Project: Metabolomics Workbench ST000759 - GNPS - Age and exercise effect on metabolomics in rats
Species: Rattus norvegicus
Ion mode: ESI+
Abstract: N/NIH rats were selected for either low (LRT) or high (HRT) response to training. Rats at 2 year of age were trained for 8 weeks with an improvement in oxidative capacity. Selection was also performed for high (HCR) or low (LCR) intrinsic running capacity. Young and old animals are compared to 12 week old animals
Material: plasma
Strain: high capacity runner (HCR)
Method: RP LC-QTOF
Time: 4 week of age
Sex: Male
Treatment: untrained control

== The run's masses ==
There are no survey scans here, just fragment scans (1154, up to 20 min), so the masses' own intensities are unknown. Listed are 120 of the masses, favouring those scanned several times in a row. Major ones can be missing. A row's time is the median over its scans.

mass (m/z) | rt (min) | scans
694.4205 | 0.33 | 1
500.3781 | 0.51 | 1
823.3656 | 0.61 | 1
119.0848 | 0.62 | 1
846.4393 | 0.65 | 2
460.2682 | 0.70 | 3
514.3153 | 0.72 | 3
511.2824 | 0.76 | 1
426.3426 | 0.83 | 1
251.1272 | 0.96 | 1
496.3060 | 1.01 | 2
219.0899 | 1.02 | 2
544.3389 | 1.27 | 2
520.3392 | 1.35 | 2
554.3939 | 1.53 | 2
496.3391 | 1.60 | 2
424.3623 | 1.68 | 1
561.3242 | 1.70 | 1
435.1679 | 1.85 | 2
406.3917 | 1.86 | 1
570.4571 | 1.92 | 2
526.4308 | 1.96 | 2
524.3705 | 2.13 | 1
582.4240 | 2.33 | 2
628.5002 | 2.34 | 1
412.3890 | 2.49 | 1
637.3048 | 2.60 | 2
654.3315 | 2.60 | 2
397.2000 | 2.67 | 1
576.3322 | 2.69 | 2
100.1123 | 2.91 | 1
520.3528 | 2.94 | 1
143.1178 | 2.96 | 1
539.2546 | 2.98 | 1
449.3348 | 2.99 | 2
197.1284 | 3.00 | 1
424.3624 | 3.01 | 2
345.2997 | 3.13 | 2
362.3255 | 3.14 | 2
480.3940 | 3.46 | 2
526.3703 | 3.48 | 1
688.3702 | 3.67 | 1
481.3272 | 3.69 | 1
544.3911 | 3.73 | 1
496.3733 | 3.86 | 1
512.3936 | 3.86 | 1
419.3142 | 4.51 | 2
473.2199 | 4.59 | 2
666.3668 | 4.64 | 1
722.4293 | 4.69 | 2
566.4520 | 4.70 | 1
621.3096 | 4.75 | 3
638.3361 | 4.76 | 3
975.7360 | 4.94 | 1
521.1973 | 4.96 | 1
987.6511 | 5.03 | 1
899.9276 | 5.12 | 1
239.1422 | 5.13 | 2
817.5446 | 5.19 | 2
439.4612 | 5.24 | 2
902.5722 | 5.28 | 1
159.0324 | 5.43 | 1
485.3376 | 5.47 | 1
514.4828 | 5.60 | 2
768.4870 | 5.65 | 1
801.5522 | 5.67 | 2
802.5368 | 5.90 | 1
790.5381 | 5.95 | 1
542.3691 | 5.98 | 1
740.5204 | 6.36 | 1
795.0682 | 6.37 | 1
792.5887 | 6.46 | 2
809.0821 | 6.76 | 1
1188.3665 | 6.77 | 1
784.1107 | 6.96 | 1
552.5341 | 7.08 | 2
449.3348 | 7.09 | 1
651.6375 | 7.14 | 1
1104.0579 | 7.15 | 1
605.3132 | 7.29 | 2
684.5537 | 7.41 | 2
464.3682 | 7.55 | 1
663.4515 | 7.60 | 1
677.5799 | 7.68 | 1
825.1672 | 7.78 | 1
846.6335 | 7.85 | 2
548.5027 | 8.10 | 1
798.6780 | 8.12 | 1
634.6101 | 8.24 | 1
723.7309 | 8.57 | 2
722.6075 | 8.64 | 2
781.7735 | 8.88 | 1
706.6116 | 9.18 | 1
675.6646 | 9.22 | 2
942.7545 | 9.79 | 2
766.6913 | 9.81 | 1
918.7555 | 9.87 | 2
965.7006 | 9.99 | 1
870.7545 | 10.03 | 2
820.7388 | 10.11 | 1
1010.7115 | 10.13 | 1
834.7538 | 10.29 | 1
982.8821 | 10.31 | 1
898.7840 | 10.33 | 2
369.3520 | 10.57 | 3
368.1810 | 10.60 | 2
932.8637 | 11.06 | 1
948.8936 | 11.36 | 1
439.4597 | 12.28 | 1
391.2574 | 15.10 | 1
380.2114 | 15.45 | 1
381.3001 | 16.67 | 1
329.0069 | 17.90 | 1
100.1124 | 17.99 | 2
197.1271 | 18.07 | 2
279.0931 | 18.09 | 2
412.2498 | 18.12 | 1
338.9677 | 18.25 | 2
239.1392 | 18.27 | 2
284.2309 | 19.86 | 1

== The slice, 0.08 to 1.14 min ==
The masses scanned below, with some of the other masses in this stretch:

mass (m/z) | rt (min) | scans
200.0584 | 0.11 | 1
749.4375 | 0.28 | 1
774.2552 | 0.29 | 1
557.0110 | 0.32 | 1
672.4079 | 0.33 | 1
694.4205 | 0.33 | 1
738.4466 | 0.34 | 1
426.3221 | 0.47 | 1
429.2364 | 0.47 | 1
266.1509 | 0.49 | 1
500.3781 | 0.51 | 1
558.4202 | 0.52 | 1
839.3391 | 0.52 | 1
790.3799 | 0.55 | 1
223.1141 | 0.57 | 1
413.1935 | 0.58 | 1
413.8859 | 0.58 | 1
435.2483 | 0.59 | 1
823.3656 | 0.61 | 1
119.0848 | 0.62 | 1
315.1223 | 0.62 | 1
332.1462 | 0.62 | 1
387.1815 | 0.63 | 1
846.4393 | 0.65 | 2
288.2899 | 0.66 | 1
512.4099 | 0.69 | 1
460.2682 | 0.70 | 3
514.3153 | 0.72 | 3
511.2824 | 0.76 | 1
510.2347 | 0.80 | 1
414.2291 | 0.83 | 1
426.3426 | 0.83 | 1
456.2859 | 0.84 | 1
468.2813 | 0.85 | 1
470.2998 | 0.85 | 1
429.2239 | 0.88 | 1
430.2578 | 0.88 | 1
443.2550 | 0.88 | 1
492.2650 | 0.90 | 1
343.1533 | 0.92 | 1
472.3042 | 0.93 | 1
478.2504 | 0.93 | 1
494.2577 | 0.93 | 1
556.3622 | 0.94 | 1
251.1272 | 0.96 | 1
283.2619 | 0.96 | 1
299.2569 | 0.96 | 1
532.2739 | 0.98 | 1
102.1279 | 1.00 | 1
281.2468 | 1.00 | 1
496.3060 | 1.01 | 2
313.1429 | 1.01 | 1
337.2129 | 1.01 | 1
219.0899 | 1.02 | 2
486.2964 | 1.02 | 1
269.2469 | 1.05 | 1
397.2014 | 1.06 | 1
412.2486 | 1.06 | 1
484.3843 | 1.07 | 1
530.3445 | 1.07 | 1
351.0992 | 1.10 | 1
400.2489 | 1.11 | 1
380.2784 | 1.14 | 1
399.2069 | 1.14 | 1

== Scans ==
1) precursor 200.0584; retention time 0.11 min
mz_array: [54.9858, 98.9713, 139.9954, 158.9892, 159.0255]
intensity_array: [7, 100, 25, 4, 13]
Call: Likely calcium adduct ion: CaC7H14NO3+. Estimated probability 0.58.

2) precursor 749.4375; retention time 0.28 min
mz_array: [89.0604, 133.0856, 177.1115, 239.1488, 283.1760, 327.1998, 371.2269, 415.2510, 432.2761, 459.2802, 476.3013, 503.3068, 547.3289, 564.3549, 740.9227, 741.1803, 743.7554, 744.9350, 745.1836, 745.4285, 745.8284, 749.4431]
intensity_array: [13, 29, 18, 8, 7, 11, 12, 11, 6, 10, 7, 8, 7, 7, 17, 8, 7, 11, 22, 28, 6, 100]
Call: Fragments with one fitting formula: 89.0604 C4H9O2+. Often a marker: 89.0604 (polyethylene glycol unit); isomers are possible.

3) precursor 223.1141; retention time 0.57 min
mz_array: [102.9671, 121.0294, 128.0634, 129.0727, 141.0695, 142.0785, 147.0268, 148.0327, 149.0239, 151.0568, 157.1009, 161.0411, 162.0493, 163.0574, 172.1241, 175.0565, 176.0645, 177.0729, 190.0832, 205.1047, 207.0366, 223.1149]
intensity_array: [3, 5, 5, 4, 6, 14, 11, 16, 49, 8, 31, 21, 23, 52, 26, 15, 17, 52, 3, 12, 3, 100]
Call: Best ion formula, uncertain: C13H19OS+. The call may need more than this one scan. Estimated probability 0.84.
Peaks: 129.0727 = C7H13S+ (loss of C6H6O); 141.0695 = C11H9+; 142.0785 = C11H10+•; 151.0568 = C9H11S+ (loss of C4H8O); 157.1009 = C12H13+; 161.0411 = C10H9S+; 162.0493 = C10H10S+•; 163.0574 = C10H11S+ (loss of C3H8O); 172.1241 = C13H16+•; 175.0565 = C11H11S+; 176.0645 = C11H12S+•; 177.0729 = C11H13S+ (loss of C2H6O); 205.1047 = C13H17S+ (loss of H2O); 223.1149 = C13H19OS+ precursor

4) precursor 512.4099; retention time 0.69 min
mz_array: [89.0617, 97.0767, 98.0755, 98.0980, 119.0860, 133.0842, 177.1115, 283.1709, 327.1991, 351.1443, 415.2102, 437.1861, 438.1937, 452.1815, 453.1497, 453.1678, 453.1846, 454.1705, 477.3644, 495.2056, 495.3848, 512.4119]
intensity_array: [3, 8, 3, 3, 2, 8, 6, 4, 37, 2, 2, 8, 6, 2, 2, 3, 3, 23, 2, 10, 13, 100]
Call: Ion formula C33H54NO3+; adduct and structure open.

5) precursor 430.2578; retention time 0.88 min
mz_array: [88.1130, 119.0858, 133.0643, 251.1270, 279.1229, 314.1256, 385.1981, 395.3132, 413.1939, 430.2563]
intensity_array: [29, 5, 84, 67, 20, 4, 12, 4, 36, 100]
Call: Fragments with one fitting formula: 119.0858 C9H11+, 88.1130 C5H14N+.

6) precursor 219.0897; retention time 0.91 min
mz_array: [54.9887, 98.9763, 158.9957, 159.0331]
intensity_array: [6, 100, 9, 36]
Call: Reads as metal adduct ion. Estimated probability 0.71.

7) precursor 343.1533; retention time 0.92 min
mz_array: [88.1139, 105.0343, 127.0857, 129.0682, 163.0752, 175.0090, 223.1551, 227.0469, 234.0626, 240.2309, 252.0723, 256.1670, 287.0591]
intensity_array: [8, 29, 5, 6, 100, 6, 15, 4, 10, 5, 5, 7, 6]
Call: Tentatively Di(propylene glycol) dibenzoate, CC(COCC(C)OC(=O)c1ccccc1)OC(=O)c1ccccc1 (C20H22O5, [M+H]+). A better scan would help confirm this. Estimated probability 0.56.
Chance of each structure for C20H22O5 [M+H]+: Di(propylene glycol) dibenzoate, CC(COCC(C)OC(=O)c1ccccc1)OC(=O)c1ccccc1, p=0.56; 3-(3-benzoyloxypropoxy)propyl benzoate, O=C(OCCCOCCCOC(=O)c1ccccc1)c1ccccc1, p=0.04; 2-(2-benzoyloxypropoxy)propyl benzoate, CC(COC(=O)c1ccccc1)OCC(C)OC(=O)c1ccccc1, p=0.03; other, p=0.37
Peaks: 105.0343 = C7H5O+; 163.0752 = C10H11O2+

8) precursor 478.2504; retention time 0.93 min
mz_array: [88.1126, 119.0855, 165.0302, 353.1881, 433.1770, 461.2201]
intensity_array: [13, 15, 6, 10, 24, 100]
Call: Fragments with one fitting formula: 119.0855 C9H11+, 88.1126 C5H14N+.

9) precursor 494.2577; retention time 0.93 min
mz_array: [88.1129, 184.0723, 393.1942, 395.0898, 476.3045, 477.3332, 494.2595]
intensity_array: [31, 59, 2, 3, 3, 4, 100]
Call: Candidate ion formulas, none certain: C26H40NO6S+ 0.10. Fragments with one fitting formula: 88.1129 C5H14N+.

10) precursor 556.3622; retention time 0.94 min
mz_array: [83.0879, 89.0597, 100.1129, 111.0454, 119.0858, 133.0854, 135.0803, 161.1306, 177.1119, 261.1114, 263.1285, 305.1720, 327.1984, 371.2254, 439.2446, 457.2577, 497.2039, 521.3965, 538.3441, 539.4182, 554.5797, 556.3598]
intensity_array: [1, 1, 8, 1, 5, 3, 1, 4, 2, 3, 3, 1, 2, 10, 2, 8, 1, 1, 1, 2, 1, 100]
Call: Fragments with one fitting formula: 119.0858 C9H11+, 100.1129 C6H14N+, 89.0597 C4H9O2+.

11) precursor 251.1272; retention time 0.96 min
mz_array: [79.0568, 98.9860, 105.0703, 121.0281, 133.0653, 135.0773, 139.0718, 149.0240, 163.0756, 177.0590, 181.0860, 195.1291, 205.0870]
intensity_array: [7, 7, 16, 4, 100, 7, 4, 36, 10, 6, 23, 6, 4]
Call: Candidate ion formulas, none certain: C14H19O4+ 0.75. Top candidate: [M+H]+ of C14H18O4. If C14H19O4+: assigned product ions: 205.0870 C12H13O3+, 181.0860 C10H13O3+, 163.0756 C10H11O2+, 149.0240 C8H5O3+, 133.0653 C9H9O+, 121.0281 C7H5O2+, 105.0703 C8H9+. Precursor loses C6H10O4 to 105.0703.

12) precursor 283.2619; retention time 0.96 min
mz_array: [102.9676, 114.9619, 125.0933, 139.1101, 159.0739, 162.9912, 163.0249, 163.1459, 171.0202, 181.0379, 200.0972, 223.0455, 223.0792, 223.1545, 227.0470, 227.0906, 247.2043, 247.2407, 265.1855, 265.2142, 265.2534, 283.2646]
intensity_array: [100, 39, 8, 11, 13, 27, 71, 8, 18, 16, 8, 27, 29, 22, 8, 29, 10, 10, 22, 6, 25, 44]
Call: Best ion formula, uncertain: C18H35O2+. Some main peaks are unassigned, so the spectrum may be mixed.

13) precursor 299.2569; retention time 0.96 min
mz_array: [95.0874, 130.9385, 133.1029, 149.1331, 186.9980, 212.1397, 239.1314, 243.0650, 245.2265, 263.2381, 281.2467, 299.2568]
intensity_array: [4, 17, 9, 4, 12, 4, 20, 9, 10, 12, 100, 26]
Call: Ion C18H35O3+, likely [M+H]+ of C18H34O3; structure open. A better scan would help confirm this. Estimated probability 0.75.
Chance of each structure for C18H34O3 [M+H]+: 10-Oxooctadecanoic acid, CCCCCCCCC(=O)CCCCCCCCC(=O)O, p=0.10; 12-Oxooctadecanoic acid, CCCCCCC(=O)CCCCCCCCCCC(=O)O, p=0.06; 4-Oxooctadecanoic acid, CCCCCCCCCCCCCCC(=O)CCC(=O)O, p=0.03; other, p=0.81
Peaks: 149.1331 = C11H17+; 245.2265 = C18H29+ (loss of 3 H2O); 263.2381 = C18H31O+ (loss of 2 H2O); 281.2467 = C18H33O2+ (loss of H2O); 299.2568 = C18H35O3+ precursor

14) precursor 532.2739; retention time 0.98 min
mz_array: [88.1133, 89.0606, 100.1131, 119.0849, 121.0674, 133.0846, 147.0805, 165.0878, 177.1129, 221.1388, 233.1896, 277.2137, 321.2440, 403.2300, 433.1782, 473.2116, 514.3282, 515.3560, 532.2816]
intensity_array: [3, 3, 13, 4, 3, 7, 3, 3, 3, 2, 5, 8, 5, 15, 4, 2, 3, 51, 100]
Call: Precursor loses C5H7NO3 to 403.2300. Fragments with one fitting formula: 100.1131 C6H14N+, 89.0606 C4H9O2+, 88.1133 C5H14N+.

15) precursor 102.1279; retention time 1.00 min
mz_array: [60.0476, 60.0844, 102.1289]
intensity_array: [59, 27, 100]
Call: Best ion formula, uncertain: C6H16N+.

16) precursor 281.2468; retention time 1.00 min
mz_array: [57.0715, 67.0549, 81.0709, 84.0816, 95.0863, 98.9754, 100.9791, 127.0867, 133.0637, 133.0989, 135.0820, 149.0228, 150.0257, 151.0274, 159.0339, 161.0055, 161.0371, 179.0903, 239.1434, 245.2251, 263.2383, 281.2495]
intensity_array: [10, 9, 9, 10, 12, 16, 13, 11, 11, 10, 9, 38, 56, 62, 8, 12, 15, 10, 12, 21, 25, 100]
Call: Precursor loses H2O to 263.2383, 2 H2O to 245.2251. Fragments with one fitting formula: 95.0863 C7H11+, 81.0709 C6H9+, 67.0549 C5H7+.

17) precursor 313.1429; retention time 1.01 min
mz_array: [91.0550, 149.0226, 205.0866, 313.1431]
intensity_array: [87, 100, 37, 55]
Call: Likely Benzyl butyl phthalate, CCCCOC(=O)c1ccccc1C(=O)OCc1ccccc1 or a close isomer (C19H20O4, [M+H]+). Estimated probability 0.81. Likely class: Benzene and substituted derivatives.
Chance of each structure for C19H20O4 [M+H]+: Benzyl butyl phthalate, CCCCOC(=O)c1ccccc1C(=O)OCc1ccccc1, p=0.45; other, p=0.55
Peaks: 91.0550 = C7H7+; 149.0226 = C8H5O3+; 205.0866 = C12H13O3+; 313.1431 = C19H21O4+ precursor

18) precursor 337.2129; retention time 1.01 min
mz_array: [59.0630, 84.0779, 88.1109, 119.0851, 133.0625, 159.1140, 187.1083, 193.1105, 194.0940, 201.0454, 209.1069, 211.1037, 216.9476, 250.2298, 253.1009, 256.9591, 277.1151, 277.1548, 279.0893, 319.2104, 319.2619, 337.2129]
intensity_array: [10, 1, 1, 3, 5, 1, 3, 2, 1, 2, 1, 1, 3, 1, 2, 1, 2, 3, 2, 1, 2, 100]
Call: Comes out with scan 13, and the two masses fit one molecule, C18H34O3, as [M+H]+ there and [M+K]+ here. That would make the ion C18H34KO3+.

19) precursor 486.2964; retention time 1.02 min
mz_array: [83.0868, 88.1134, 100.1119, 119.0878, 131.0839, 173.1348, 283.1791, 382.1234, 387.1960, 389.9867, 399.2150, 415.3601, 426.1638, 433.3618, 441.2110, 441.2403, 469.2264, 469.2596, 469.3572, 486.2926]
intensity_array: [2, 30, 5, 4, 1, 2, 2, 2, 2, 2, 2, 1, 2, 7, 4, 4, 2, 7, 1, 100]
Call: Precursor loses C2H7N to 441.2403. Fragments with one fitting formula: 100.1119 C6H14N+, 83.0868 C6H11+.

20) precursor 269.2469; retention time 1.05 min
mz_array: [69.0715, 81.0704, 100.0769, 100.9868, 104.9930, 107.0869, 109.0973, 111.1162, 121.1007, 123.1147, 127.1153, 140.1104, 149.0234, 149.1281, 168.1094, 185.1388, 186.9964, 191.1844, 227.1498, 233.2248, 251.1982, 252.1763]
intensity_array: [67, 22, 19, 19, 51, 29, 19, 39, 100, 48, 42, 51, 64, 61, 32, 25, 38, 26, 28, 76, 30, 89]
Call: Fragments with one fitting formula: 111.1162 C8H15+, 81.0704 C6H9+.

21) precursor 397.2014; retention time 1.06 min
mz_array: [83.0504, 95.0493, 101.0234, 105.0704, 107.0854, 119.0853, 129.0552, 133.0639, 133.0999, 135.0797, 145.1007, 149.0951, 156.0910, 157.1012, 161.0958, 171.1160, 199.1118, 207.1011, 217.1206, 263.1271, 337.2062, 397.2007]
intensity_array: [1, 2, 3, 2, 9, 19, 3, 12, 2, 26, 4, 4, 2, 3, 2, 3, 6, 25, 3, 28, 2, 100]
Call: Best ion formula, uncertain: C24H29O5+. Estimated probability 0.58.
Chance of each structure for C24H30O6 [M+H-H2O]+: Dimethyldibenzylidene sorbitol, Cc1ccc(C2OC3COC(c4ccc(C)c(C)c4)OC3C(C(O)CO)O2)cc1C, p=0.10; Cc1cc(C)cc(C2OC3COC(c4cc(C)cc(C)c4)OC3C(C(O)CO)O2)c1, p=0.03; other, p=0.87
Peaks: 95.0493 = C6H7O+; 101.0234 = C4H5O3+; 105.0704 = C8H9+; 107.0854 = C8H11+; 119.0853 = C9H11+; 129.0552 = C6H9O3+; 133.0639 = C9H9O+; 135.0797 = C9H11O+; 145.1007 = C11H13+; 149.0951 = C10H13O+; 157.1012 = C12H13+; 161.0958 = C11H13O+; 171.1160 = C13H15+; 199.1118 = C14H15O+; 207.1011 = C12H15O3+; 263.1271 = C15H19O4+; 397.2007 = C24H29O5+ precursor

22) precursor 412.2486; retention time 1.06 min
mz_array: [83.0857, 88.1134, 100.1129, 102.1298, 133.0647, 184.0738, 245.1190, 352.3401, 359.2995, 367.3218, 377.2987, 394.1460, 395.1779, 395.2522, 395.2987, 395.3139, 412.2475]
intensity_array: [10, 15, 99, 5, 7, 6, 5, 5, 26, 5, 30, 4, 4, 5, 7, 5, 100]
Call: Fragments with one fitting formula: 100.1129 C6H14N+, 83.0857 C6H11+.

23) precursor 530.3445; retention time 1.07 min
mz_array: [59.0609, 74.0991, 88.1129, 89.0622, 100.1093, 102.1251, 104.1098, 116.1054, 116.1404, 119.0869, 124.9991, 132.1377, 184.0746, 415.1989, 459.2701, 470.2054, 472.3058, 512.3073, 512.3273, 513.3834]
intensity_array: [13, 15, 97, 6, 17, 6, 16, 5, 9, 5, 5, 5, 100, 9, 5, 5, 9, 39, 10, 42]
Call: Fragments with one fitting formula: 88.1129 C5H14N+, 59.0609 C2H7N2+.

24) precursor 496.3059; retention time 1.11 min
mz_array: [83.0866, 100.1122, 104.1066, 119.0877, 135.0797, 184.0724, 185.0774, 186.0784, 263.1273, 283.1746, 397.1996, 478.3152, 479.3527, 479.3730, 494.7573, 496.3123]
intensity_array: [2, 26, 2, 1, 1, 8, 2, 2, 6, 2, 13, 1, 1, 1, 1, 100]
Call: Fragments with one fitting formula: 104.1066 C5H14NO+, 100.1122 C6H14N+, 83.0866 C6H11+.

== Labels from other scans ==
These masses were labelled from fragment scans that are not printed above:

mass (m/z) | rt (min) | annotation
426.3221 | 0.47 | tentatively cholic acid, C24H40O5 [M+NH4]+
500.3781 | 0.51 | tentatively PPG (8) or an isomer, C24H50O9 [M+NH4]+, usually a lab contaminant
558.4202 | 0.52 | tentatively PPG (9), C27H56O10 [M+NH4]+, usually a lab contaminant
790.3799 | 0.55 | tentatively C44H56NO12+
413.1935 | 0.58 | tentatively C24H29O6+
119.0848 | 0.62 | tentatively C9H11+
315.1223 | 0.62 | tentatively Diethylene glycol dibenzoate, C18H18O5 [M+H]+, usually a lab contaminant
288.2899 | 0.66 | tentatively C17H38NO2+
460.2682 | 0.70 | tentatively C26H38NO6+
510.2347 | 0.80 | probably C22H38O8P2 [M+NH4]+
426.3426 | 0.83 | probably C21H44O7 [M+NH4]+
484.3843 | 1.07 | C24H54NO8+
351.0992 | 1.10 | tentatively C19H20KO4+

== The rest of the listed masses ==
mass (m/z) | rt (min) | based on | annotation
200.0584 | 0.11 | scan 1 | probably a calcium adduct ion
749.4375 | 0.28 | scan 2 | unknown
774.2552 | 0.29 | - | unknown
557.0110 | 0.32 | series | likely an ethoxylated polymer, one of a series 44.026 Da apart in neutral mass
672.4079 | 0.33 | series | likely an ethoxylated polymer, one of a series 44.026 Da apart in neutral mass
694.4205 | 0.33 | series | likely an ethoxylated polymer, one of a series 44.026 Da apart in neutral mass
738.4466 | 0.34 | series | likely an ethoxylated polymer, one of a series 44.026 Da apart in neutral mass
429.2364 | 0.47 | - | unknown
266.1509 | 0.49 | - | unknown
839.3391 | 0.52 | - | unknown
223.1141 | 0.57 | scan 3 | tentatively C13H19OS+
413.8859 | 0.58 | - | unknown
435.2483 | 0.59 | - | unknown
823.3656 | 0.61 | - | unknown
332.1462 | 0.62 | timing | probably [M+NH4]+ of the molecule that gives 315.1223 (tentatively Diethylene glycol dibenzoate), usually a lab contaminant
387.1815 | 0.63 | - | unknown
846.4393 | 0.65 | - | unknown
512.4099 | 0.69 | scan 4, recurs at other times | probably C33H54NO3+ (perhaps background, or a peak's tail)
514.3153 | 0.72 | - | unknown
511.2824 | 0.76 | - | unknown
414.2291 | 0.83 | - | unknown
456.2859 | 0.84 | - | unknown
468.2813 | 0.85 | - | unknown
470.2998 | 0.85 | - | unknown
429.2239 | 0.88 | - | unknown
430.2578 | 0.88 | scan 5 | unknown
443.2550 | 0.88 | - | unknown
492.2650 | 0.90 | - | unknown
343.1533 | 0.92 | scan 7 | tentatively Di(propylene glycol) dibenzoate, C20H22O5 [M+H]+, usually a lab contaminant
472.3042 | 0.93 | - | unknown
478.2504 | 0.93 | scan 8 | unknown
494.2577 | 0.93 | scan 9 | unknown
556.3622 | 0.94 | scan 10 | unknown
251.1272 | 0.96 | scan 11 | unknown
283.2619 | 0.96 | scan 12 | tentatively C18H35O2+ (the spectrum may be mixed)
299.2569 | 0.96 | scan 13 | probably C18H34O3 [M+H]+
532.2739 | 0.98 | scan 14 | unknown
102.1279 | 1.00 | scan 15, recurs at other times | tentatively C6H16N+ (perhaps background, or a peak's tail)
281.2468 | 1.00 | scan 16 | unknown
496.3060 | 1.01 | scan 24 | unknown
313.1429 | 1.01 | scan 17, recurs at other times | likely Benzyl butyl phthalate or an isomer, C19H20O4 [M+H]+, usually a lab contaminant (perhaps background, or a peak's tail)
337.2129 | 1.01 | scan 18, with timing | probably [M+K]+ of the molecule that gives 299.2569 (C18H34O3)
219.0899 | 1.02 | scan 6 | probably a metal adduct ion
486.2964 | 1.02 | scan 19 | unknown
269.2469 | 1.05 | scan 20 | unknown
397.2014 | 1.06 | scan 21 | tentatively C24H29O5+
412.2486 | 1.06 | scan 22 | unknown
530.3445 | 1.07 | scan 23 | unknown
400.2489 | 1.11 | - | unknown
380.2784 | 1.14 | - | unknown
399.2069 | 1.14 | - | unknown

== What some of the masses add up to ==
- At 0.62 min, 2 masses probably come from one molecule, tentatively Diethylene glycol dibenzoate (C18H18O5), usually a lab contaminant: 315.1223 [M+H]+ and 332.1462 [M+NH4]+.
- At 0.96 min, 2 masses probably come from one molecule, C18H34O3: 299.2569 [M+H]+ and 337.2129 [M+K]+.